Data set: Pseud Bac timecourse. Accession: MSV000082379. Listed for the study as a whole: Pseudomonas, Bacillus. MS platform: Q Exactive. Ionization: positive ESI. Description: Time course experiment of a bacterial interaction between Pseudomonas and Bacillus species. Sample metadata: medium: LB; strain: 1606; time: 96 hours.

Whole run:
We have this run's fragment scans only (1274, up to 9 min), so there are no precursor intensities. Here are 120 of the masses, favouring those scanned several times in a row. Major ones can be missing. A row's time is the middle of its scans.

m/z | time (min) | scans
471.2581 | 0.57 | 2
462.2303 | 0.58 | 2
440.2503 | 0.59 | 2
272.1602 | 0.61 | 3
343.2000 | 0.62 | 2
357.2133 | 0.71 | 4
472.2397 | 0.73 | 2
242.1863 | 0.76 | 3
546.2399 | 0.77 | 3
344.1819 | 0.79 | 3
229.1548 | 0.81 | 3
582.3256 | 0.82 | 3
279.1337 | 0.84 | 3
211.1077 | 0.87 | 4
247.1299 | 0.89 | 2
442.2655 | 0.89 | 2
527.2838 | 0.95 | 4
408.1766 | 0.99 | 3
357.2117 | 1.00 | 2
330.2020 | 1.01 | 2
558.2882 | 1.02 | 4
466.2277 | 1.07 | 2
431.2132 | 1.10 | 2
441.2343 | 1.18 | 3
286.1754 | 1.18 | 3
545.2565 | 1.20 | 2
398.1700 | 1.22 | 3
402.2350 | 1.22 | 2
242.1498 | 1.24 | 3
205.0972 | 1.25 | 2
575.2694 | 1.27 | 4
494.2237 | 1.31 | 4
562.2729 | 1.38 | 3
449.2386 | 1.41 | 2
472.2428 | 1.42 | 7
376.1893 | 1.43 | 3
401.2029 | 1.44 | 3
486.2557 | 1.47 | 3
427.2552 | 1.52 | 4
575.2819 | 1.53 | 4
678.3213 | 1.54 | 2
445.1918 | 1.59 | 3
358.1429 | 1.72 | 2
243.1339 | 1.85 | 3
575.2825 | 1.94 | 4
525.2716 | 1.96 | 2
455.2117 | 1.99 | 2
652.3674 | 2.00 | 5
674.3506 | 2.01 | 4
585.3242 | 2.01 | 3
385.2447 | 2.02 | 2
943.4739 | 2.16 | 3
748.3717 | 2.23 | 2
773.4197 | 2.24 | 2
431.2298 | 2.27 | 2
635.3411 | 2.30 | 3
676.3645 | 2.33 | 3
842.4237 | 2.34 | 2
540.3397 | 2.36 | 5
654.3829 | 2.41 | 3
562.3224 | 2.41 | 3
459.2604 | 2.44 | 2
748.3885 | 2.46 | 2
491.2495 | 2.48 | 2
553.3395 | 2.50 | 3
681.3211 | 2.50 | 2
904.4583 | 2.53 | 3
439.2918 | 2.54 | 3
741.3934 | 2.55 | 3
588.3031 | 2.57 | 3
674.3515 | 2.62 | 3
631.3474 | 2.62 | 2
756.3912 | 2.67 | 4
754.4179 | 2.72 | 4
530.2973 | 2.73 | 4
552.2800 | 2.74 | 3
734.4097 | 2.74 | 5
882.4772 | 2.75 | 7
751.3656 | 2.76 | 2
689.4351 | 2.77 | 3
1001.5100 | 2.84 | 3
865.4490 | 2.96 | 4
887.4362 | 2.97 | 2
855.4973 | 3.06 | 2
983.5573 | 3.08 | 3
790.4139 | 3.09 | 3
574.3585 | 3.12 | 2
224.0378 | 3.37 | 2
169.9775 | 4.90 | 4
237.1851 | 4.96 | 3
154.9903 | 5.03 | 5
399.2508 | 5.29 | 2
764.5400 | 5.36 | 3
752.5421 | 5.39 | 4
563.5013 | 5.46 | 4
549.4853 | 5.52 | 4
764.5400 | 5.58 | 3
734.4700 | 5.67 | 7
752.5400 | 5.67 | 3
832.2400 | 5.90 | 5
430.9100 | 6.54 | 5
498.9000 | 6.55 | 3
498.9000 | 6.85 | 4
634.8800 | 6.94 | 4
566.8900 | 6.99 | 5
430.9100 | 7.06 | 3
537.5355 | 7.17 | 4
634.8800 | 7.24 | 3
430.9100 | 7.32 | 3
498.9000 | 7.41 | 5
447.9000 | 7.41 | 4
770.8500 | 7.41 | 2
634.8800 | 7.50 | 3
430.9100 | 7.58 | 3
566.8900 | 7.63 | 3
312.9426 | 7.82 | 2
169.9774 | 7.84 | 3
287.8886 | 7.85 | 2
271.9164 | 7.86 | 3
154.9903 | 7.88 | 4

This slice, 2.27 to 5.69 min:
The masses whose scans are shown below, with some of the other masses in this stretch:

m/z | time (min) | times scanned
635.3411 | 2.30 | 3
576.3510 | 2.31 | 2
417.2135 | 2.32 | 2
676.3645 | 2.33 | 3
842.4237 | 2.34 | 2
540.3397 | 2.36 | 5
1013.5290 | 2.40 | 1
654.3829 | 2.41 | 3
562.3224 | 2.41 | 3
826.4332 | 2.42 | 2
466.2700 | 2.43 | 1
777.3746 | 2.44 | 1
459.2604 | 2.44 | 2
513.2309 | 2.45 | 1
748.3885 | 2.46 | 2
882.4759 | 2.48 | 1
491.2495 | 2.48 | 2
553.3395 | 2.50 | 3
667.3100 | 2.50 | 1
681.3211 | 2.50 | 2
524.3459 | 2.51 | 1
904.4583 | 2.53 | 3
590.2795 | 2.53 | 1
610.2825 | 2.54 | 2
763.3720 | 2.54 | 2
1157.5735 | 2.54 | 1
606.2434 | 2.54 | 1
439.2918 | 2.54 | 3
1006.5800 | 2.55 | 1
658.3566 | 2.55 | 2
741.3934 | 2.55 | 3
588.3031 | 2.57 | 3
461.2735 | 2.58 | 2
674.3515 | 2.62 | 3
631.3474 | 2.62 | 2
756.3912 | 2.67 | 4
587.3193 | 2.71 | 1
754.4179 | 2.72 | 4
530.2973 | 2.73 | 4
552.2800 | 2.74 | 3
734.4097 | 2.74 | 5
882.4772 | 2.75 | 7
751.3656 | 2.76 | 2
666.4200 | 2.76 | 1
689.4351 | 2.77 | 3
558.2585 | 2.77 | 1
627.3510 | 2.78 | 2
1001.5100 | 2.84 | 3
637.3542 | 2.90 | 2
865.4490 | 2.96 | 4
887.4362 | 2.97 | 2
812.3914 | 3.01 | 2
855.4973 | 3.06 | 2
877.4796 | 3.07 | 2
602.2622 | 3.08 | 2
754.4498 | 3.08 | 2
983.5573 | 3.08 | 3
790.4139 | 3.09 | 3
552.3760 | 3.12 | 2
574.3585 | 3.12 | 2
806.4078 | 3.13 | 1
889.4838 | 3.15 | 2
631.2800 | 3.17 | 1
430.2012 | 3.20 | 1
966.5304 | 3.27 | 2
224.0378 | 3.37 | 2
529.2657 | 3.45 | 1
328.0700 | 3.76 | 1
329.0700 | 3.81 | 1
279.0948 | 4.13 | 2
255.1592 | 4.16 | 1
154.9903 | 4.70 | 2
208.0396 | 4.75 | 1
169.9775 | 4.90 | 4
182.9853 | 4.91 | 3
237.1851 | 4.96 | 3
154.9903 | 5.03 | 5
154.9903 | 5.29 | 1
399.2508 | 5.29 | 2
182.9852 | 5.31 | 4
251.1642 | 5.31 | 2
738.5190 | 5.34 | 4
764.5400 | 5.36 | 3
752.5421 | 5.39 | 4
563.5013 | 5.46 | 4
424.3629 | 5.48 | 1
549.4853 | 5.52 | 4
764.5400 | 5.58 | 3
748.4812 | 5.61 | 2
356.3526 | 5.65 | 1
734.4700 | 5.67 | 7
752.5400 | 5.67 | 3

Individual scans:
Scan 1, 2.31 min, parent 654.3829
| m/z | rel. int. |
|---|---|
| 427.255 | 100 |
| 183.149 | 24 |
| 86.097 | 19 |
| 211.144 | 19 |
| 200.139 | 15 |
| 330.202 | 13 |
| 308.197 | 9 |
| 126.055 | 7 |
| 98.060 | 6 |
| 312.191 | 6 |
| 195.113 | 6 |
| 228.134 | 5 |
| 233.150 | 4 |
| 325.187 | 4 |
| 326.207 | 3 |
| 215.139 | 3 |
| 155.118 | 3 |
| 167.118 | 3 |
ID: Tentatively CCC(C)C(NC(=O)C(N)CC(N)=O)C(=O)N1CCCC1C(=O)N1CCCC1C(=O)NC(CC(C)C)C(=O)NC(C(=O)O)C(C)O or a related isomer (C30H51N7O9, [M+H]+).
Fragment ions:
  86.097: C5H12N+
  98.060: C5H8NO+
  126.055: C6H8NO2+
  183.149: C10H19N2O+
  195.113: C10H15N2O2+
  200.139: C9H18N3O2+
  211.144: C11H19N2O2+
  228.134: C10H18N3O3+
  308.197: C16H26N3O3+
  312.191: C15H26N3O4+
  330.202: C15H28N3O5+
  427.255: C20H35N4O6+

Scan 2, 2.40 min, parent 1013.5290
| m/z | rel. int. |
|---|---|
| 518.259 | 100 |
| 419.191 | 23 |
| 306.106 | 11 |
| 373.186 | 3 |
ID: Ion formula probably C46H74N10NaO14+.

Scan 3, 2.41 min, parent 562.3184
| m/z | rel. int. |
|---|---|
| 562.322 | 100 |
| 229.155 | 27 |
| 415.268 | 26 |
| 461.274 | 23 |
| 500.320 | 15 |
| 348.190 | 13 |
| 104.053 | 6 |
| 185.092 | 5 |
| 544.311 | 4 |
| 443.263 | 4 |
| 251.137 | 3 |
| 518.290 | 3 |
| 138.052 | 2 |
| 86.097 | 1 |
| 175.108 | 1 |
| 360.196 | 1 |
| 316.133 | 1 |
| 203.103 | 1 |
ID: Likely formula C26H45N5O7 ([M+Na]+, ion C26H45N5NaO7+). This scan alone may not settle the call.
Ranked candidates for C26H45N5O7 [M+Na]+:
  19% CCC(C)C(N)C(=O)N1CCCC1C(=O)N1CCCC1C(=O)NC(CC(C)C)C(=O)NC(C(=O)O)C(C)O
  4% CCC(C)C(N)C(=O)N1CCCC1C(=O)N1CCCC1C(=O)NC(C(=O)NC(C(=O)O)C(C)O)C(C)CC (in silico)
  77% other
Fragment ions:
  86.097: C5H12N+
  138.052: C5H9NNaO2+
  175.108: C7H15N2O3+
  185.092: C8H13N2O3+
  203.103: C8H15N2O4+
  229.155: C11H21N2O3+
  251.137: C11H20N2NaO3+
  348.190: C16H27N3NaO4+
  360.196: C24H26NO2+
  443.263: C22H36N4NaO4+
  461.274: C22H38N4NaO5+
  500.320: C25H43N5NaO4+ (loss of CH2O3)
  544.311: C26H43N5NaO6+ (loss of H2O)
  562.322: C26H45N5NaO7+ (precursor)

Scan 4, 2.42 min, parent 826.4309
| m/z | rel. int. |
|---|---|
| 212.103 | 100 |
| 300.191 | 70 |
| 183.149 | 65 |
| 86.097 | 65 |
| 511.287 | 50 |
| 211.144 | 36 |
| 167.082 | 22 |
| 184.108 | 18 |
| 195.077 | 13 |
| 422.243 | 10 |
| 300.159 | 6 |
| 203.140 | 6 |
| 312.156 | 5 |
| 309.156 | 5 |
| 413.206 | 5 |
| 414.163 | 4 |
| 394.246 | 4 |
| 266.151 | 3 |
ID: Likely formula C36H59N9O13 ([M+H]+, ion C36H60N9O13+).
Fragment ions:
  86.097: C5H12N+
  167.082: C8H11N2O2+
  183.149: C10H19N2O+
  184.108: C8H14N3O2+
  195.077: C9H11N2O3+
  203.140: C9H19N2O3+
  211.144: C11H19N2O2+
  212.103: C9H14N3O3+
  300.191: C14H26N3O4+

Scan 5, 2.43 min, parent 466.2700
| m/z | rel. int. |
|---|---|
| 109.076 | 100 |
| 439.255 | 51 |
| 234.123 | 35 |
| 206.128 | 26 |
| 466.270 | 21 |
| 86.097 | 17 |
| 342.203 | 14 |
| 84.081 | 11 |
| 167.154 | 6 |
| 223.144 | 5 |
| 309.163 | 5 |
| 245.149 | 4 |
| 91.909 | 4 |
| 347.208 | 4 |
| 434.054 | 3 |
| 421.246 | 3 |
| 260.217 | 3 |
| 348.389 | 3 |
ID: Low-mass fragments fit 167.154 C10H19N2+, 109.076 C6H9N2+, 86.097 C5H12N+, 84.081 C5H10N+. Formula: undetermined. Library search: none.

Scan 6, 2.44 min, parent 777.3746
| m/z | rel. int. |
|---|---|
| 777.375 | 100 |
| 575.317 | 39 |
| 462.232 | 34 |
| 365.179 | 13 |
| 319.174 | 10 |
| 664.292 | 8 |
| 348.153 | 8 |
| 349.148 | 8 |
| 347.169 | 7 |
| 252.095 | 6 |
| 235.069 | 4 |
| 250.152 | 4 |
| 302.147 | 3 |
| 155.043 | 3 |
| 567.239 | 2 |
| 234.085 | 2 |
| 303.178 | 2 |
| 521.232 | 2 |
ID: Likely formula C33H54N8O12 ([M+Na]+, ion C33H54N8NaO12+).
Fragment ions:
  234.085: C9H13N3NaO3+
  252.095: C9H15N3NaO4+
  777.375: C33H54N8NaO12+ (precursor)

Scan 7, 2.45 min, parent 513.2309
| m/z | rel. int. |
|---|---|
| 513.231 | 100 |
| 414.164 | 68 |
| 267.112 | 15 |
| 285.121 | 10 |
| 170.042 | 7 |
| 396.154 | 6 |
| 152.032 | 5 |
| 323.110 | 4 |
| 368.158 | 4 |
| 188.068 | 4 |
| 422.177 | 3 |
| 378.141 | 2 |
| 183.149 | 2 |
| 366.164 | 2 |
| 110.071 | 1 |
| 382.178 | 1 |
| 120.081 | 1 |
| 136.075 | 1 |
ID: Likely formula C24H34N4O7 ([M+Na]+, ion C24H34N4NaO7+). Likely class: Polypeptides. This ion alone may not settle the call.
Fragment ions:
  152.032: C5H7NNaO3+
  170.042: C5H9NNaO4+
  188.068: C9H11NNaO2+
  267.112: C16H15N2O2+
  285.121: C14H18N2NaO3+
  323.110: C14H20NaO7+
  368.158: C18H23N3NaO4+
  396.154: C19H23N3NaO5+
  414.164: C19H25N3NaO6+ (loss of C5H9NO)
  513.231: C24H34N4NaO7+ (precursor)

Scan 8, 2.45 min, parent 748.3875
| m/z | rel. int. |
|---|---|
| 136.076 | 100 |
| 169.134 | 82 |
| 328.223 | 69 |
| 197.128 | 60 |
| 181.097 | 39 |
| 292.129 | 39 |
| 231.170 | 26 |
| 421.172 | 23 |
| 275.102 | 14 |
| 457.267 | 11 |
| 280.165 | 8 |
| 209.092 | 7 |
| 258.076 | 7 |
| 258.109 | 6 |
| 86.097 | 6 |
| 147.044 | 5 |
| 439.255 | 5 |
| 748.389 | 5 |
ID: Tentatively CC(C)CC(NC(=O)C(NC(=O)C1CCCN1C(=O)C(CCC(=O)O)NC(=O)C(CCC(N)=O)NC(=O)C(N)Cc1ccc(O)cc1)C(C)C)C(=O)O or a related isomer (C35H53N7O11, [M+H]+).
Ranked candidates for C35H53N7O11 [M+H]+:
  37% CC(C)CC(NC(=O)C(NC(=O)C1CCCN1C(=O)C(CCC(=O)O)NC(=O)C(CCC(N)=O)NC(=O)C(N)Cc1ccc(O)cc1)C(C)C)C(=O)O
  63% other
Fragment ions:
  86.097: C5H12N+
  136.076: C8H10NO+
  147.044: C9H7O2+
  169.134: C9H17N2O+
  181.097: C9H13N2O2+
  197.128: C10H17N2O2+
  209.092: C10H13N2O3+
  231.170: C11H23N2O3+
  258.076: C14H12NO4+
  258.109: C10H16N3O5+
  275.102: C14H15N2O4+
  280.165: C14H22N3O3+
  292.129: C14H18N3O4+
  328.223: C16H30N3O4+
  457.267: C21H37N4O7+
  748.389: C35H54N7O11+ (precursor)

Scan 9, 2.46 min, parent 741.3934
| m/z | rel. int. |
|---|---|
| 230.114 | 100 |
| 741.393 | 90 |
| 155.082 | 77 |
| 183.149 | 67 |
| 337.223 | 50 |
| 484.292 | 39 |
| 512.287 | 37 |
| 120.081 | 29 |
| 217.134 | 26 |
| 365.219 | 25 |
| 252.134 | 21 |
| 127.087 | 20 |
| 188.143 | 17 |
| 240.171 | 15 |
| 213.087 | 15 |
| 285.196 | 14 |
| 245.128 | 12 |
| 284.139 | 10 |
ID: Likely formula C36H52N8O9 ([M+H]+, ion C36H53N8O9+).
Ranked candidates for C36H52N8O9 [M+H]+:
  47% CCC(C)C(NC(=O)C1CCCN1C(=O)CNC(=O)C1CCCN1C(=O)C(N)Cc1ccccc1)C(=O)N1CCCC1C(=O)NC(CC(N)=O)C(=O)O
  53% other
Fragment ions:
  120.081: C8H10N+
  127.087: C6H11N2O+
  155.082: C7H11N2O2+
  183.149: C10H19N2O+
  188.143: C13H18N+
  213.087: C9H13N2O4+
  217.134: C13H17N2O+
  230.114: C9H16N3O4+
  240.171: C12H22N3O2+
  245.128: C14H17N2O2+
  252.134: C12H18N3O3+
  284.139: C16H18N3O2+
  285.196: C18H25N2O+
  741.393: C36H53N8O9+ (precursor)

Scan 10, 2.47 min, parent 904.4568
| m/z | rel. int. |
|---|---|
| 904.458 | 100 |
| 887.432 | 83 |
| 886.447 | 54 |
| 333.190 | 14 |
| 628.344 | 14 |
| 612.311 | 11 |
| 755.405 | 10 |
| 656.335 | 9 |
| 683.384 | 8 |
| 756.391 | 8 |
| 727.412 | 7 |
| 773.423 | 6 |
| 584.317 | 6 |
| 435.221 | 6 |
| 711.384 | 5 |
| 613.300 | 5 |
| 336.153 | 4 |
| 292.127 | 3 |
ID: Ion formula probably C42H66N9O11S+. This scan alone may not settle the call.
Fragment ions:
  886.447: C42H64N9O10S+ (loss of H2O)
  887.432: C42H63N8O11S+ (loss of NH3)
  904.458: C42H66N9O11S+ (precursor)

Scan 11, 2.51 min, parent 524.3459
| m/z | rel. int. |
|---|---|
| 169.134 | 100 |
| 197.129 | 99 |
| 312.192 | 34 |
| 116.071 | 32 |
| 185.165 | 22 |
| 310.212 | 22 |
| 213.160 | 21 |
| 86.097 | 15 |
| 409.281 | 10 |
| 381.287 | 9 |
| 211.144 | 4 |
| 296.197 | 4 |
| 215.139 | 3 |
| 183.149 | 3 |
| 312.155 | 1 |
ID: Tentatively CC(C)CC(NC(=O)C(N)C(C)C)C(=O)N1CCCC1C(=O)NC(C(=O)N1CCCC1C(=O)O)C(C)C or a related isomer (C26H45N5O6, [M+H]+).
Fragment ions:
  86.097: C5H12N+
  116.071: C5H10NO2+
  169.134: C9H17N2O+
  185.165: C10H21N2O+
  197.129: C10H17N2O2+
  211.144: C11H19N2O2+
  213.160: C11H21N2O2+
  310.212: C16H28N3O3+
  312.192: C15H26N3O4+
  381.287: C20H37N4O3+
  409.281: C21H37N4O4+

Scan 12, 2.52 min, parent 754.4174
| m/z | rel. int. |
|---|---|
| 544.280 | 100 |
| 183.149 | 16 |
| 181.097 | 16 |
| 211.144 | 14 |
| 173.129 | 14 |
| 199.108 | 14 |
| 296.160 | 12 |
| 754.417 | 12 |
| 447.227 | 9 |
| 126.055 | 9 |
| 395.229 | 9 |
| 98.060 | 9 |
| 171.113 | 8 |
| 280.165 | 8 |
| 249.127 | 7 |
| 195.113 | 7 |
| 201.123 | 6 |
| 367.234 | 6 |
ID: Likely formula C35H59N7O9S ([M+H]+, ion C35H60N7O9S+).
Ranked candidates for C35H59N7O9S [M+H]+:
  11% CCC(C)C(NC(=O)C1CCCN1)C(=O)N1CCCC1C(=O)N1CCCC1C(=O)NC(C(=O)NC(C(=O)NC(CCSC)C(=O)O)C(C)C)C(C)O (in silico)
  89% other
Fragment ions:
  98.060: C5H8NO+
  126.055: C6H8NO2+
  171.113: C8H15N2O2+
  173.129: C8H17N2O2+
  181.097: C9H13N2O2+
  183.149: C10H19N2O+
  195.113: C10H15N2O2+
  199.108: C9H15N2O3+
  201.123: C9H17N2O3+
  211.144: C11H19N2O2+
  280.165: C14H22N3O3+
  296.160: C14H22N3O4+
  367.234: C18H31N4O4+
  447.227: C19H35N4O6S+
  754.417: C35H60N7O9S+ (precursor)

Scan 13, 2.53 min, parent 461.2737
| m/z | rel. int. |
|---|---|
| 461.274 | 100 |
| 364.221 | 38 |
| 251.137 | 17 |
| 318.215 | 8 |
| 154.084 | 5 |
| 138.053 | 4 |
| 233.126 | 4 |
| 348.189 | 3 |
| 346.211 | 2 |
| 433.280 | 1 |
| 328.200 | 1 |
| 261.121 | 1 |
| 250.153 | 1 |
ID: Likely formula C22H38N4O5 ([M+Na]+, ion C22H38N4NaO5+). Likely class: Polypeptides.
Fragment ions:
  138.053: C5H9NNaO2+
  154.084: C6H13NNaO2+
  233.126: C11H18N2NaO2+
  251.137: C11H20N2NaO3+
  318.215: C16H29N3NaO2+
  346.211: C17H29N3NaO3+
  348.189: C16H27N3NaO4+
  364.221: C17H31N3NaO4+ (loss of C5H7NO)
  461.274: C22H38N4NaO5+ (precursor)

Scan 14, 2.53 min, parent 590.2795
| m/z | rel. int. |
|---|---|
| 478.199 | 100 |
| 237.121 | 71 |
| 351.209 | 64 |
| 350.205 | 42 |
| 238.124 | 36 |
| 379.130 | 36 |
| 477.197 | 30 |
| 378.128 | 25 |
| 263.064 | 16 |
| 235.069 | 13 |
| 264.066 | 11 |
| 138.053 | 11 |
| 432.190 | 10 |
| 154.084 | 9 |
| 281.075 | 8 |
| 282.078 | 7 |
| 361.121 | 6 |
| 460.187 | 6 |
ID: Likely formula C26H41N5O9 ([M+Na]+, ion C26H41N5NaO9+). Likely class: Polypeptides.
Fragment ions:
  138.053: C5H9NNaO2+
  154.084: C6H13NNaO2+
  235.069: C9H12N2NaO4+
  237.121: C10H18N2NaO3+
  263.064: C10H12N2NaO5+
  264.066: C16H10NO3+
  281.075: C10H14N2NaO6+
  361.121: C12H22N2NaO9+
  378.128: C15H21N3NaO7+

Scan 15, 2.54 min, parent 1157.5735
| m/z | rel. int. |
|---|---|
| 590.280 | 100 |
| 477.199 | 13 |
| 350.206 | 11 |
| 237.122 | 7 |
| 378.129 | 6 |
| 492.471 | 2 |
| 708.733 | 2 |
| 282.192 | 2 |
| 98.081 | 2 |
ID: Elutes with scan 14, and the two masses fit one molecule, C26H41N5O9, as [M+Na]+ there and [2M+Na]+ here. The ion is then C52H82N10NaO18+.

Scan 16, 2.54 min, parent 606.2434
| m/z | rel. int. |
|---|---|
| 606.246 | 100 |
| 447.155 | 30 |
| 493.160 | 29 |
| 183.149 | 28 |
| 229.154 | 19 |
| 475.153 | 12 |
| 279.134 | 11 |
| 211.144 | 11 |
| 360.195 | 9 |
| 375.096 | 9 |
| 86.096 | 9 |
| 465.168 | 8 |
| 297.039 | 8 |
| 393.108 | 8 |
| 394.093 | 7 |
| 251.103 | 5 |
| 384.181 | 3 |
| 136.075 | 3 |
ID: Low-mass fragments fit 136.075 C8H10NO+, 86.096 C5H12N+. Formula: undetermined. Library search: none.

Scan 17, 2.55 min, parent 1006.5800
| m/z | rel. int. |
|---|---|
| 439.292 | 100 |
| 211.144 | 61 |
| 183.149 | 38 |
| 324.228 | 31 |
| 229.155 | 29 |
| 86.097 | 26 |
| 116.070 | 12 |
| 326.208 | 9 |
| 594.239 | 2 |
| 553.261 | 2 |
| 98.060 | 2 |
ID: Low-mass fragments fit 116.070 C5H10NO2+, 86.097 C5H12N+. Formula: undetermined. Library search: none.

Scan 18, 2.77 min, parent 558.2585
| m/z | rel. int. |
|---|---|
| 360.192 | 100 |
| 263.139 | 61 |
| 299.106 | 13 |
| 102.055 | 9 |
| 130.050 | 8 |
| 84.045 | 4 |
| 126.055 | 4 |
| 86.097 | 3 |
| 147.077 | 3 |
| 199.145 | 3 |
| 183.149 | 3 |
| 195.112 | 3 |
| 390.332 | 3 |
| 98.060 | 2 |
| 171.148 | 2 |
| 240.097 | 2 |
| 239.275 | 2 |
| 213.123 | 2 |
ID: Low-mass fragments fit 130.050 C5H8NO3+, 102.055 C4H8NO2+. Formula: undetermined. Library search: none.

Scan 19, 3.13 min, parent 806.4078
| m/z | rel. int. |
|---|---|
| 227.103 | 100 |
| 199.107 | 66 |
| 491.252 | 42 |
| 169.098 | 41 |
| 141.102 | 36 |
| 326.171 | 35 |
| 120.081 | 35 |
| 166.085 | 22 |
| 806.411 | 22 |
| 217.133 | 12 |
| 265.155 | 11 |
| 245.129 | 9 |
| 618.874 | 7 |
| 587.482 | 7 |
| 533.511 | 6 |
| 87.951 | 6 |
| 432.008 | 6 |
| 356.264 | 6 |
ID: Tentatively CC(N)C(=O)N1CCCC1C(=O)NC(Cc1ccccc1)C(=O)N1CCCC1C(=O)NC(CCC(=O)O)C(=O)NC(C(=O)NC(Cc1ccccc1)C(=O)O)C(C)C or a related isomer (C41H55N7O10, [M+H]+). Likely class: Carboxylic acids and derivatives.
Fragment ions:
  120.081: C8H10N+
  141.102: C7H13N2O+
  166.085: C7H10N4O+•
  169.098: C8H13N2O2+
  199.107: C9H15N2O3+
  217.133: C13H17N2O+
  227.103: C10H15N2O4+
  245.129: C14H17N2O2+
  265.155: C14H21N2O3+
  806.411: C41H56N7O10+ (precursor)

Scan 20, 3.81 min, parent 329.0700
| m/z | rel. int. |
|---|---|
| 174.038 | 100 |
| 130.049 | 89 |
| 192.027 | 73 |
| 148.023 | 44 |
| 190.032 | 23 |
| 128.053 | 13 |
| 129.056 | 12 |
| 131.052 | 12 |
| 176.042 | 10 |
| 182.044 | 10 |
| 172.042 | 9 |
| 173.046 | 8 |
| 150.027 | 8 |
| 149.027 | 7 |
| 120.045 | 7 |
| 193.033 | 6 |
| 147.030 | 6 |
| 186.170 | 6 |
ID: Formula candidates: C9H14N4NaO8+, score 0.16. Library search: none.

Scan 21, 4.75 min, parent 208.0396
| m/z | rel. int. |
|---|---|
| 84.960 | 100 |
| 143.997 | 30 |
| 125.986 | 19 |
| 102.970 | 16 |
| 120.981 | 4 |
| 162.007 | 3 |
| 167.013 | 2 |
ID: Likely calcium adduct ion: CaC7H10N3O2+.

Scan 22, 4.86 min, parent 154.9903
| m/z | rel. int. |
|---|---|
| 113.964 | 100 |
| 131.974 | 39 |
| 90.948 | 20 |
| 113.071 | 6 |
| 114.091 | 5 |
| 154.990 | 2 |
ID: Likely inorganic or metal-containing ion.

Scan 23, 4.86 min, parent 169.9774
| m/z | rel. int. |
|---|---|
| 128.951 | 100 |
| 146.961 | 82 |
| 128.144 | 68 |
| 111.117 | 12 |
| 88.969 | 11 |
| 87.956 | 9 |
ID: Likely inorganic or metal-containing ion.

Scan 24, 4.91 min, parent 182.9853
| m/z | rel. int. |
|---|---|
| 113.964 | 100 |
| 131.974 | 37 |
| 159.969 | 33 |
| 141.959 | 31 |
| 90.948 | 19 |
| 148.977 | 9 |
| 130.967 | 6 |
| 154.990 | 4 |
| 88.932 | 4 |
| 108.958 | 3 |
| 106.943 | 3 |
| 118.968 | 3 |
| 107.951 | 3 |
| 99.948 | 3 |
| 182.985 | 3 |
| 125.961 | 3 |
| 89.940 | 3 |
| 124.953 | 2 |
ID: Likely inorganic or metal-containing ion.

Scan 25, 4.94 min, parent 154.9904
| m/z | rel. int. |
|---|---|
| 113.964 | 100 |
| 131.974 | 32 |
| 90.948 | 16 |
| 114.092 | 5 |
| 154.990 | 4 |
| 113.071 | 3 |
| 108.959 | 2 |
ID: Likely inorganic or metal-containing ion.

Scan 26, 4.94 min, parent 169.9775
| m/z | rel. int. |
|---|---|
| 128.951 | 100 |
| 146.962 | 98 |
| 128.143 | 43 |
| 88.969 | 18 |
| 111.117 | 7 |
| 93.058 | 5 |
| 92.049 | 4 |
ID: Likely inorganic or metal-containing ion.

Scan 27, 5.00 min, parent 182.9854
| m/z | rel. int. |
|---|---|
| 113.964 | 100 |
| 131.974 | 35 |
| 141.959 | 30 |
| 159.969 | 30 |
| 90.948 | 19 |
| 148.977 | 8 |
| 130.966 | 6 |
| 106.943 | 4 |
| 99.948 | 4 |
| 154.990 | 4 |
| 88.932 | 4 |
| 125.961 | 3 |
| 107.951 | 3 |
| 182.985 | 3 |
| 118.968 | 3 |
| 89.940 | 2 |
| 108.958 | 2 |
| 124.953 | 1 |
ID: Likely inorganic or metal-containing ion.

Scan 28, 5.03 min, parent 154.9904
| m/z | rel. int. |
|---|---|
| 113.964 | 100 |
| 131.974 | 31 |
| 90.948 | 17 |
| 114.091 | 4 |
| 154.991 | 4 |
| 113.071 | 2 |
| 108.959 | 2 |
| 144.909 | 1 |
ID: Likely inorganic or metal-containing ion.

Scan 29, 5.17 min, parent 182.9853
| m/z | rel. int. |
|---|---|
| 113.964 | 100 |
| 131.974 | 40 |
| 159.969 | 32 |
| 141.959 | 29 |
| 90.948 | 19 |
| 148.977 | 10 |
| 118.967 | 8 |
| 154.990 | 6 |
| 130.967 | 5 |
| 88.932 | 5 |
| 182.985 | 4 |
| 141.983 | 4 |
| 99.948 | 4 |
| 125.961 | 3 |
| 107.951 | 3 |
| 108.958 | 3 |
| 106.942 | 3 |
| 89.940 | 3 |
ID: Likely inorganic or metal-containing ion.

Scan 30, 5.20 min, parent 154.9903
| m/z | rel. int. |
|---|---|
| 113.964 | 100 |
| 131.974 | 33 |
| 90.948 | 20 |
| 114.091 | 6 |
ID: Likely inorganic or metal-containing ion.

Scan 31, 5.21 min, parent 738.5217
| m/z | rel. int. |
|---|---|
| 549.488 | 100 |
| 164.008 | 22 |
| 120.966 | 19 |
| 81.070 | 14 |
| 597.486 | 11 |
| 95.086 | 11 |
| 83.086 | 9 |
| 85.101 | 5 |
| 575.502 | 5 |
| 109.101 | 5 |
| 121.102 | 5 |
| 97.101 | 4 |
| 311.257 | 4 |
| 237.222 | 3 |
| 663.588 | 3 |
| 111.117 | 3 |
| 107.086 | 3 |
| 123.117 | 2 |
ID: Low-mass fragments fit 95.086 C7H11+, 85.101 C6H13+, 83.086 C6H11+, 81.070 C6H9+. Formula: undetermined. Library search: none.

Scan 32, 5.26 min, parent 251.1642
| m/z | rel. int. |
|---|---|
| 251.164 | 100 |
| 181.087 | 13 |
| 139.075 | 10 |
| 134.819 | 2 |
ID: Likely formula C15H22O3 ([M+H]+, ion C15H23O3+).
Ranked candidates for C15H22O3 [M+H]+:
  6% 1-(3,5-dimethoxyphenyl)heptan-1-one, CCCCCCC(=O)c1cc(OC)cc(OC)c1
  4% COc1oc(CCCC=C(C)C)c(C)c(=O)c1C (in silico)
  3% CC(=O)c1cc(C)c(OCCC(C)C)c(C)c1O (in silico)
  87% other
Fragment ions:
  139.075: C8H11O2+
  181.087: C10H13O3+ (loss of C5H10)
  251.164: C15H23O3+ (precursor)

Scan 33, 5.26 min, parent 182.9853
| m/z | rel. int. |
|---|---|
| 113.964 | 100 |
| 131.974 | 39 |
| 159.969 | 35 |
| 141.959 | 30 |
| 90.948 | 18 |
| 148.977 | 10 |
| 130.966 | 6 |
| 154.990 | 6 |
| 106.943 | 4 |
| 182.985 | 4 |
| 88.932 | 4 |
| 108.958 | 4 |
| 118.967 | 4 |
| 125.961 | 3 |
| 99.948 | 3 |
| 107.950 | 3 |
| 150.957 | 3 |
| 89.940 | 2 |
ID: Likely inorganic or metal-containing ion.

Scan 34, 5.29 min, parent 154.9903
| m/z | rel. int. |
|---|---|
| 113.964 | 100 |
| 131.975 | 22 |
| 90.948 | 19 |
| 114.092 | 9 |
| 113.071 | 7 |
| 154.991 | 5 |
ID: Likely inorganic or metal-containing ion.

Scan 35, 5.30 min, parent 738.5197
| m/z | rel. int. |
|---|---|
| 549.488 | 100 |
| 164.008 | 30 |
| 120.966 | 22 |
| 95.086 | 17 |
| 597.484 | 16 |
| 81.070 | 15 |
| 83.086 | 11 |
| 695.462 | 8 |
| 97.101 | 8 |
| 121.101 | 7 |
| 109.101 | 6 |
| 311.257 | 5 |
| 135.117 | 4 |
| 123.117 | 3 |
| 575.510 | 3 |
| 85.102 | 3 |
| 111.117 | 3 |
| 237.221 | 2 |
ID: Low-mass fragments fit 121.101 C9H13+, 109.101 C8H13+, 97.101 C7H13+, 95.086 C7H11+, 83.086 C6H11+, 81.070 C6H9+. Formula: undetermined. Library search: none.

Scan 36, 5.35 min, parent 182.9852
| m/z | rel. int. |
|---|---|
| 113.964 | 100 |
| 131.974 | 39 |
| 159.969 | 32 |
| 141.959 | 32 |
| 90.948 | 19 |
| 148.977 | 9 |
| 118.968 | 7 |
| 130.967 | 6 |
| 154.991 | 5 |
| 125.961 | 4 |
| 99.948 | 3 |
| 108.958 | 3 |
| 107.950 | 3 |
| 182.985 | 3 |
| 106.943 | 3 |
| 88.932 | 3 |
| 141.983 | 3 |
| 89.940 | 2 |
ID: Likely inorganic or metal-containing ion.

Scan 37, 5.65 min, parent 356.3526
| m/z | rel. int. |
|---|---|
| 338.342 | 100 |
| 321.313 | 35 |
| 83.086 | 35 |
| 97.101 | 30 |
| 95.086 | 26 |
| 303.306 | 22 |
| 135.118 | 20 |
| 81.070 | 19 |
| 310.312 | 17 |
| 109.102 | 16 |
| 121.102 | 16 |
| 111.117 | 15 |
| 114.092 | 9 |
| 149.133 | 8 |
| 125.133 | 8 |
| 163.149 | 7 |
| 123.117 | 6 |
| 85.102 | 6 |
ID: Likely formula C22H45NO2 ([M+H]+, ion C22H46NO2+).
Fragment ions:
  81.070: C6H9+
  83.086: C6H11+
  85.102: C6H13+
  95.086: C7H11+
  97.101: C7H13+
  109.102: C8H13+
  111.117: C8H15+
  114.092: C6H12NO+
  121.102: C9H13+
  123.117: C9H15+
  125.133: C9H17+
  135.118: C10H15+
  149.133: C11H17+
  163.149: C12H19+
  310.312: C20H40NO+ (loss of C2H6O)
  338.342: C22H44NO+ (loss of H2O)

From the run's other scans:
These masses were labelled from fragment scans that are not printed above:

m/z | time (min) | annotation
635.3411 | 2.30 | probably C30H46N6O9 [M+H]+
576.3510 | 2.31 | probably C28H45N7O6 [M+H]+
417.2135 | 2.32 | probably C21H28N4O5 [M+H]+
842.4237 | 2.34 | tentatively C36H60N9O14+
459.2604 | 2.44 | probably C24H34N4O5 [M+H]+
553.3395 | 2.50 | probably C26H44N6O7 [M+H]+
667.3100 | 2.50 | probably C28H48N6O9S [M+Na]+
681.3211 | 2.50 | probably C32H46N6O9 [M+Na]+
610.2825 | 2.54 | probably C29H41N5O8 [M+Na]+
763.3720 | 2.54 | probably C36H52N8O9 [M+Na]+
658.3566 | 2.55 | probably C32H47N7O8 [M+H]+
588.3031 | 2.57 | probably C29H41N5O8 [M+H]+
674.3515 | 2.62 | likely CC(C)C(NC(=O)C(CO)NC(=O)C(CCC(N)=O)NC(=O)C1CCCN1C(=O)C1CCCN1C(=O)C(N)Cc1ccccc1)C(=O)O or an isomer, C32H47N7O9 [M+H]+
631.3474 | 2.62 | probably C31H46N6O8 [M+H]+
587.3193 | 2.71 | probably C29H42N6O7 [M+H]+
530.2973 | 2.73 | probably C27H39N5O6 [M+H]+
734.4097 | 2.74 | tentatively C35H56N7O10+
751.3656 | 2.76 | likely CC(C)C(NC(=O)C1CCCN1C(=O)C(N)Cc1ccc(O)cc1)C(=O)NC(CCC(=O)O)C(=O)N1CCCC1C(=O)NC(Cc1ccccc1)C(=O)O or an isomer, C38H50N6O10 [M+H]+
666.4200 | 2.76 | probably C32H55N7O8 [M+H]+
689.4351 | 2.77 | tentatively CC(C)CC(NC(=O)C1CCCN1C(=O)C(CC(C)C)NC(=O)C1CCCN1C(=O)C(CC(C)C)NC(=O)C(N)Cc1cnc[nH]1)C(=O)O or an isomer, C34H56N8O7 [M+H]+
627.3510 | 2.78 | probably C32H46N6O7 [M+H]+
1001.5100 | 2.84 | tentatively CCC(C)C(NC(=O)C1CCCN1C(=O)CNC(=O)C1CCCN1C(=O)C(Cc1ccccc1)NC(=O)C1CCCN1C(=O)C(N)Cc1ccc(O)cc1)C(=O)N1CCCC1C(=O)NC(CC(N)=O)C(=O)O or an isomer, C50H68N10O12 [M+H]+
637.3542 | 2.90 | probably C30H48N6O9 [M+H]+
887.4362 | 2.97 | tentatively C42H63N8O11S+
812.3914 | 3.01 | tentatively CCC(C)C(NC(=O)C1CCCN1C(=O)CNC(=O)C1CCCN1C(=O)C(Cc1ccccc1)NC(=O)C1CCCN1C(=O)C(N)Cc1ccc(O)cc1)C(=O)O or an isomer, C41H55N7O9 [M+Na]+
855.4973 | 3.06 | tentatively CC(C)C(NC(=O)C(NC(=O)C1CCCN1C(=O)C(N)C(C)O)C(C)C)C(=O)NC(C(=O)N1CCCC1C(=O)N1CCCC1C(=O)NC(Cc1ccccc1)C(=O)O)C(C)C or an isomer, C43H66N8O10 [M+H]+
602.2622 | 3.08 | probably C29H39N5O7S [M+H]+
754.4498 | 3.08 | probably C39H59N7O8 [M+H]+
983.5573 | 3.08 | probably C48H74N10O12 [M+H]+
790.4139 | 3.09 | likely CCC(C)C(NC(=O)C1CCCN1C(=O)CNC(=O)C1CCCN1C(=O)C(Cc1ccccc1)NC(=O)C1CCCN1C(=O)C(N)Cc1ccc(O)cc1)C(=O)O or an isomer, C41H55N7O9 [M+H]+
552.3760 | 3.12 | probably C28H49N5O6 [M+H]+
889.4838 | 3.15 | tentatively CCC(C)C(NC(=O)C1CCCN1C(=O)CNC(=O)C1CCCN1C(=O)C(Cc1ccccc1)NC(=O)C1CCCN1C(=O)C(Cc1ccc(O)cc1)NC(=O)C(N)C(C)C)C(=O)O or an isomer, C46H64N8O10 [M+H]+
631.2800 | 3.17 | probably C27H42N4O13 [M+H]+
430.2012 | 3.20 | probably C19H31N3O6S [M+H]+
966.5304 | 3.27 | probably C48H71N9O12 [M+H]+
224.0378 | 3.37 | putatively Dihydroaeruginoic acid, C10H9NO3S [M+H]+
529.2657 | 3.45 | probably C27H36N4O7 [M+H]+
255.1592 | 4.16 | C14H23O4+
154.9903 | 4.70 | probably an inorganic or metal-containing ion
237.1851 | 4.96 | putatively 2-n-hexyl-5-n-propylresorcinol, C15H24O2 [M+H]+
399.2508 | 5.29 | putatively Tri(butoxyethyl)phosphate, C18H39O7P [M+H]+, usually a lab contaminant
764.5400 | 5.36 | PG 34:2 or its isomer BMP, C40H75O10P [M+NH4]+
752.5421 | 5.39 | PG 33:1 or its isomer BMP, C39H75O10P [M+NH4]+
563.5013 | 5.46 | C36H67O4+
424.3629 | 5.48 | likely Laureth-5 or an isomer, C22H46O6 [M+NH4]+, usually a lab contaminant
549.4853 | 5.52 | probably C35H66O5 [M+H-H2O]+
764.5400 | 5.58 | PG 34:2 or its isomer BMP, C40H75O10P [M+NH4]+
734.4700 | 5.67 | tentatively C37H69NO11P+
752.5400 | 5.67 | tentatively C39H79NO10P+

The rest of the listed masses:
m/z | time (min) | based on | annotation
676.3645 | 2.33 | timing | probably [M+Na]+ of the molecule that gives 654.3829 (C30H51N7O9)
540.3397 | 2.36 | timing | probably [M+H]+ of the molecule that gives 562.3224 (C26H45N5O7)
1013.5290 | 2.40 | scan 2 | tentatively C46H74N10NaO14+
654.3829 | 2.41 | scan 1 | tentatively CCC(C)C(NC(=O)C(N)CC(N)=O)C(=O)N1CCCC1C(=O)N1CCCC1C(=O)NC(CC(C)C)C(=O)NC(C(=O)O)C(C)O or an isomer, C30H51N7O9 [M+H]+
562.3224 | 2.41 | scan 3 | probably C26H45N5O7 [M+Na]+
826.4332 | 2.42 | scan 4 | probably C36H59N9O13 [M+H]+
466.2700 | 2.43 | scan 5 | unknown
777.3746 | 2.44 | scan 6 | probably C33H54N8O12 [M+Na]+
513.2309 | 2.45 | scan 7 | probably C24H34N4O7 [M+Na]+
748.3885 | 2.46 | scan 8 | tentatively CC(C)CC(NC(=O)C(NC(=O)C1CCCN1C(=O)C(CCC(=O)O)NC(=O)C(CCC(N)=O)NC(=O)C(N)Cc1ccc(O)cc1)C(C)C)C(=O)O or an isomer, C35H53N7O11 [M+H]+
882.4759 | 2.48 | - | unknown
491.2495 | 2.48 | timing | probably [M+H]+ of the molecule that gives 513.2309 (C24H34N4O7)
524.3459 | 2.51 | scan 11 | tentatively CC(C)CC(NC(=O)C(N)C(C)C)C(=O)N1CCCC1C(=O)NC(C(=O)N1CCCC1C(=O)O)C(C)C or an isomer, C26H45N5O6 [M+H]+
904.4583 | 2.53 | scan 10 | tentatively C42H66N9O11S+
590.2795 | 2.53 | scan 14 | probably C26H41N5O9 [M+Na]+
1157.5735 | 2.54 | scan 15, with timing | probably [2M+Na]+ of the molecule that gives 590.2795 (C26H41N5O9)
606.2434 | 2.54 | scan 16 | unknown
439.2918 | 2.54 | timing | probably [M+H]+ of the molecule that gives 461.2735 (C22H38N4O5)
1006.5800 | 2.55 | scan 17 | unknown
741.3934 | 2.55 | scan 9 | probably C36H52N8O9 [M+H]+
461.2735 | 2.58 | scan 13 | probably C22H38N4O5 [M+Na]+
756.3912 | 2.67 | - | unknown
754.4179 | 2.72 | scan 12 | probably C35H59N7O9S [M+H]+
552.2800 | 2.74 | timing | probably [M+Na]+ of the molecule that gives 530.2973 (C27H39N5O6)
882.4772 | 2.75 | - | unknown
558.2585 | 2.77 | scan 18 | unknown
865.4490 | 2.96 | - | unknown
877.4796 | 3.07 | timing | probably [M+Na]+ of the molecule that gives 855.4973 (C43H66N8O10)
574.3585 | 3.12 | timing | probably [M+Na]+ of the molecule that gives 552.3760 (C28H49N5O6)
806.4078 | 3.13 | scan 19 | tentatively CC(N)C(=O)N1CCCC1C(=O)NC(Cc1ccccc1)C(=O)N1CCCC1C(=O)NC(CCC(=O)O)C(=O)NC(C(=O)NC(Cc1ccccc1)C(=O)O)C(C)C or an isomer, C41H55N7O10 [M+H]+
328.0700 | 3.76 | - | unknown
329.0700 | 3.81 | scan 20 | unknown
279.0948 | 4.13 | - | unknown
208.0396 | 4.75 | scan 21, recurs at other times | probably a calcium adduct ion (perhaps background, or a peak's tail)
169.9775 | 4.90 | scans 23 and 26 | probably an inorganic or metal-containing ion
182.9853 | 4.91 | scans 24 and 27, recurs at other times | probably an inorganic or metal-containing ion (perhaps background, or a peak's tail)
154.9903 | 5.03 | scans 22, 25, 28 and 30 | probably an inorganic or metal-containing ion
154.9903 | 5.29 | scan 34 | probably an inorganic or metal-containing ion
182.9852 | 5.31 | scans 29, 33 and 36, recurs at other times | probably an inorganic or metal-containing ion (perhaps background, or a peak's tail)
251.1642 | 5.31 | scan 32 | probably C15H22O3 [M+H]+
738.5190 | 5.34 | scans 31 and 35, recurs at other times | unknown (perhaps background, or a peak's tail)
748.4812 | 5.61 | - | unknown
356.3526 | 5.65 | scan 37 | probably C22H45NO2 [M+H]+

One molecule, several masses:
- At 2.41 min, 2 masses probably come from one molecule, tentatively CCC(C)C(NC(=O)C(N)CC(N)=O)C(=O)N1CCCC1C(=O)N1CCCC1C(=O)NC(CC(C)C)C(=O)NC(C(=O)O)C(C)O or an isomer (C30H51N7O9): 654.3829 [M+H]+ and 676.3645 [M+Na]+.
- At 2.41 min, 2 masses probably come from one molecule, C26H45N5O7: 562.3224 [M+Na]+ and 540.3397 [M+H]+.
- At 2.45 min, 2 masses probably come from one molecule, C24H34N4O7: 513.2309 [M+Na]+ and 491.2495 [M+H]+.
- At 2.53 min, 2 masses probably come from one molecule, C26H41N5O9: 590.2795 [M+Na]+ and 1157.5735 [2M+Na]+.
- At 2.58 min, 2 masses probably come from one molecule, C22H38N4O5: 461.2735 [M+Na]+ and 439.2918 [M+H]+.
- At 2.73 min, 2 masses probably come from one molecule, C27H39N5O6: 530.2973 [M+H]+ and 552.2800 [M+Na]+.
- At 3.06 min, 2 masses probably come from one molecule, tentatively CC(C)C(NC(=O)C(NC(=O)C1CCCN1C(=O)C(N)C(C)O)C(C)C)C(=O)NC(C(=O)N1CCCC1C(=O)N1CCCC1C(=O)NC(Cc1ccccc1)C(=O)O)C(C)C or an isomer (C43H66N8O10): 855.4973 [M+H]+ and 877.4796 [M+Na]+.
- At 3.12 min, 2 masses probably come from one molecule, C28H49N5O6: 552.3760 [M+H]+ and 574.3585 [M+Na]+.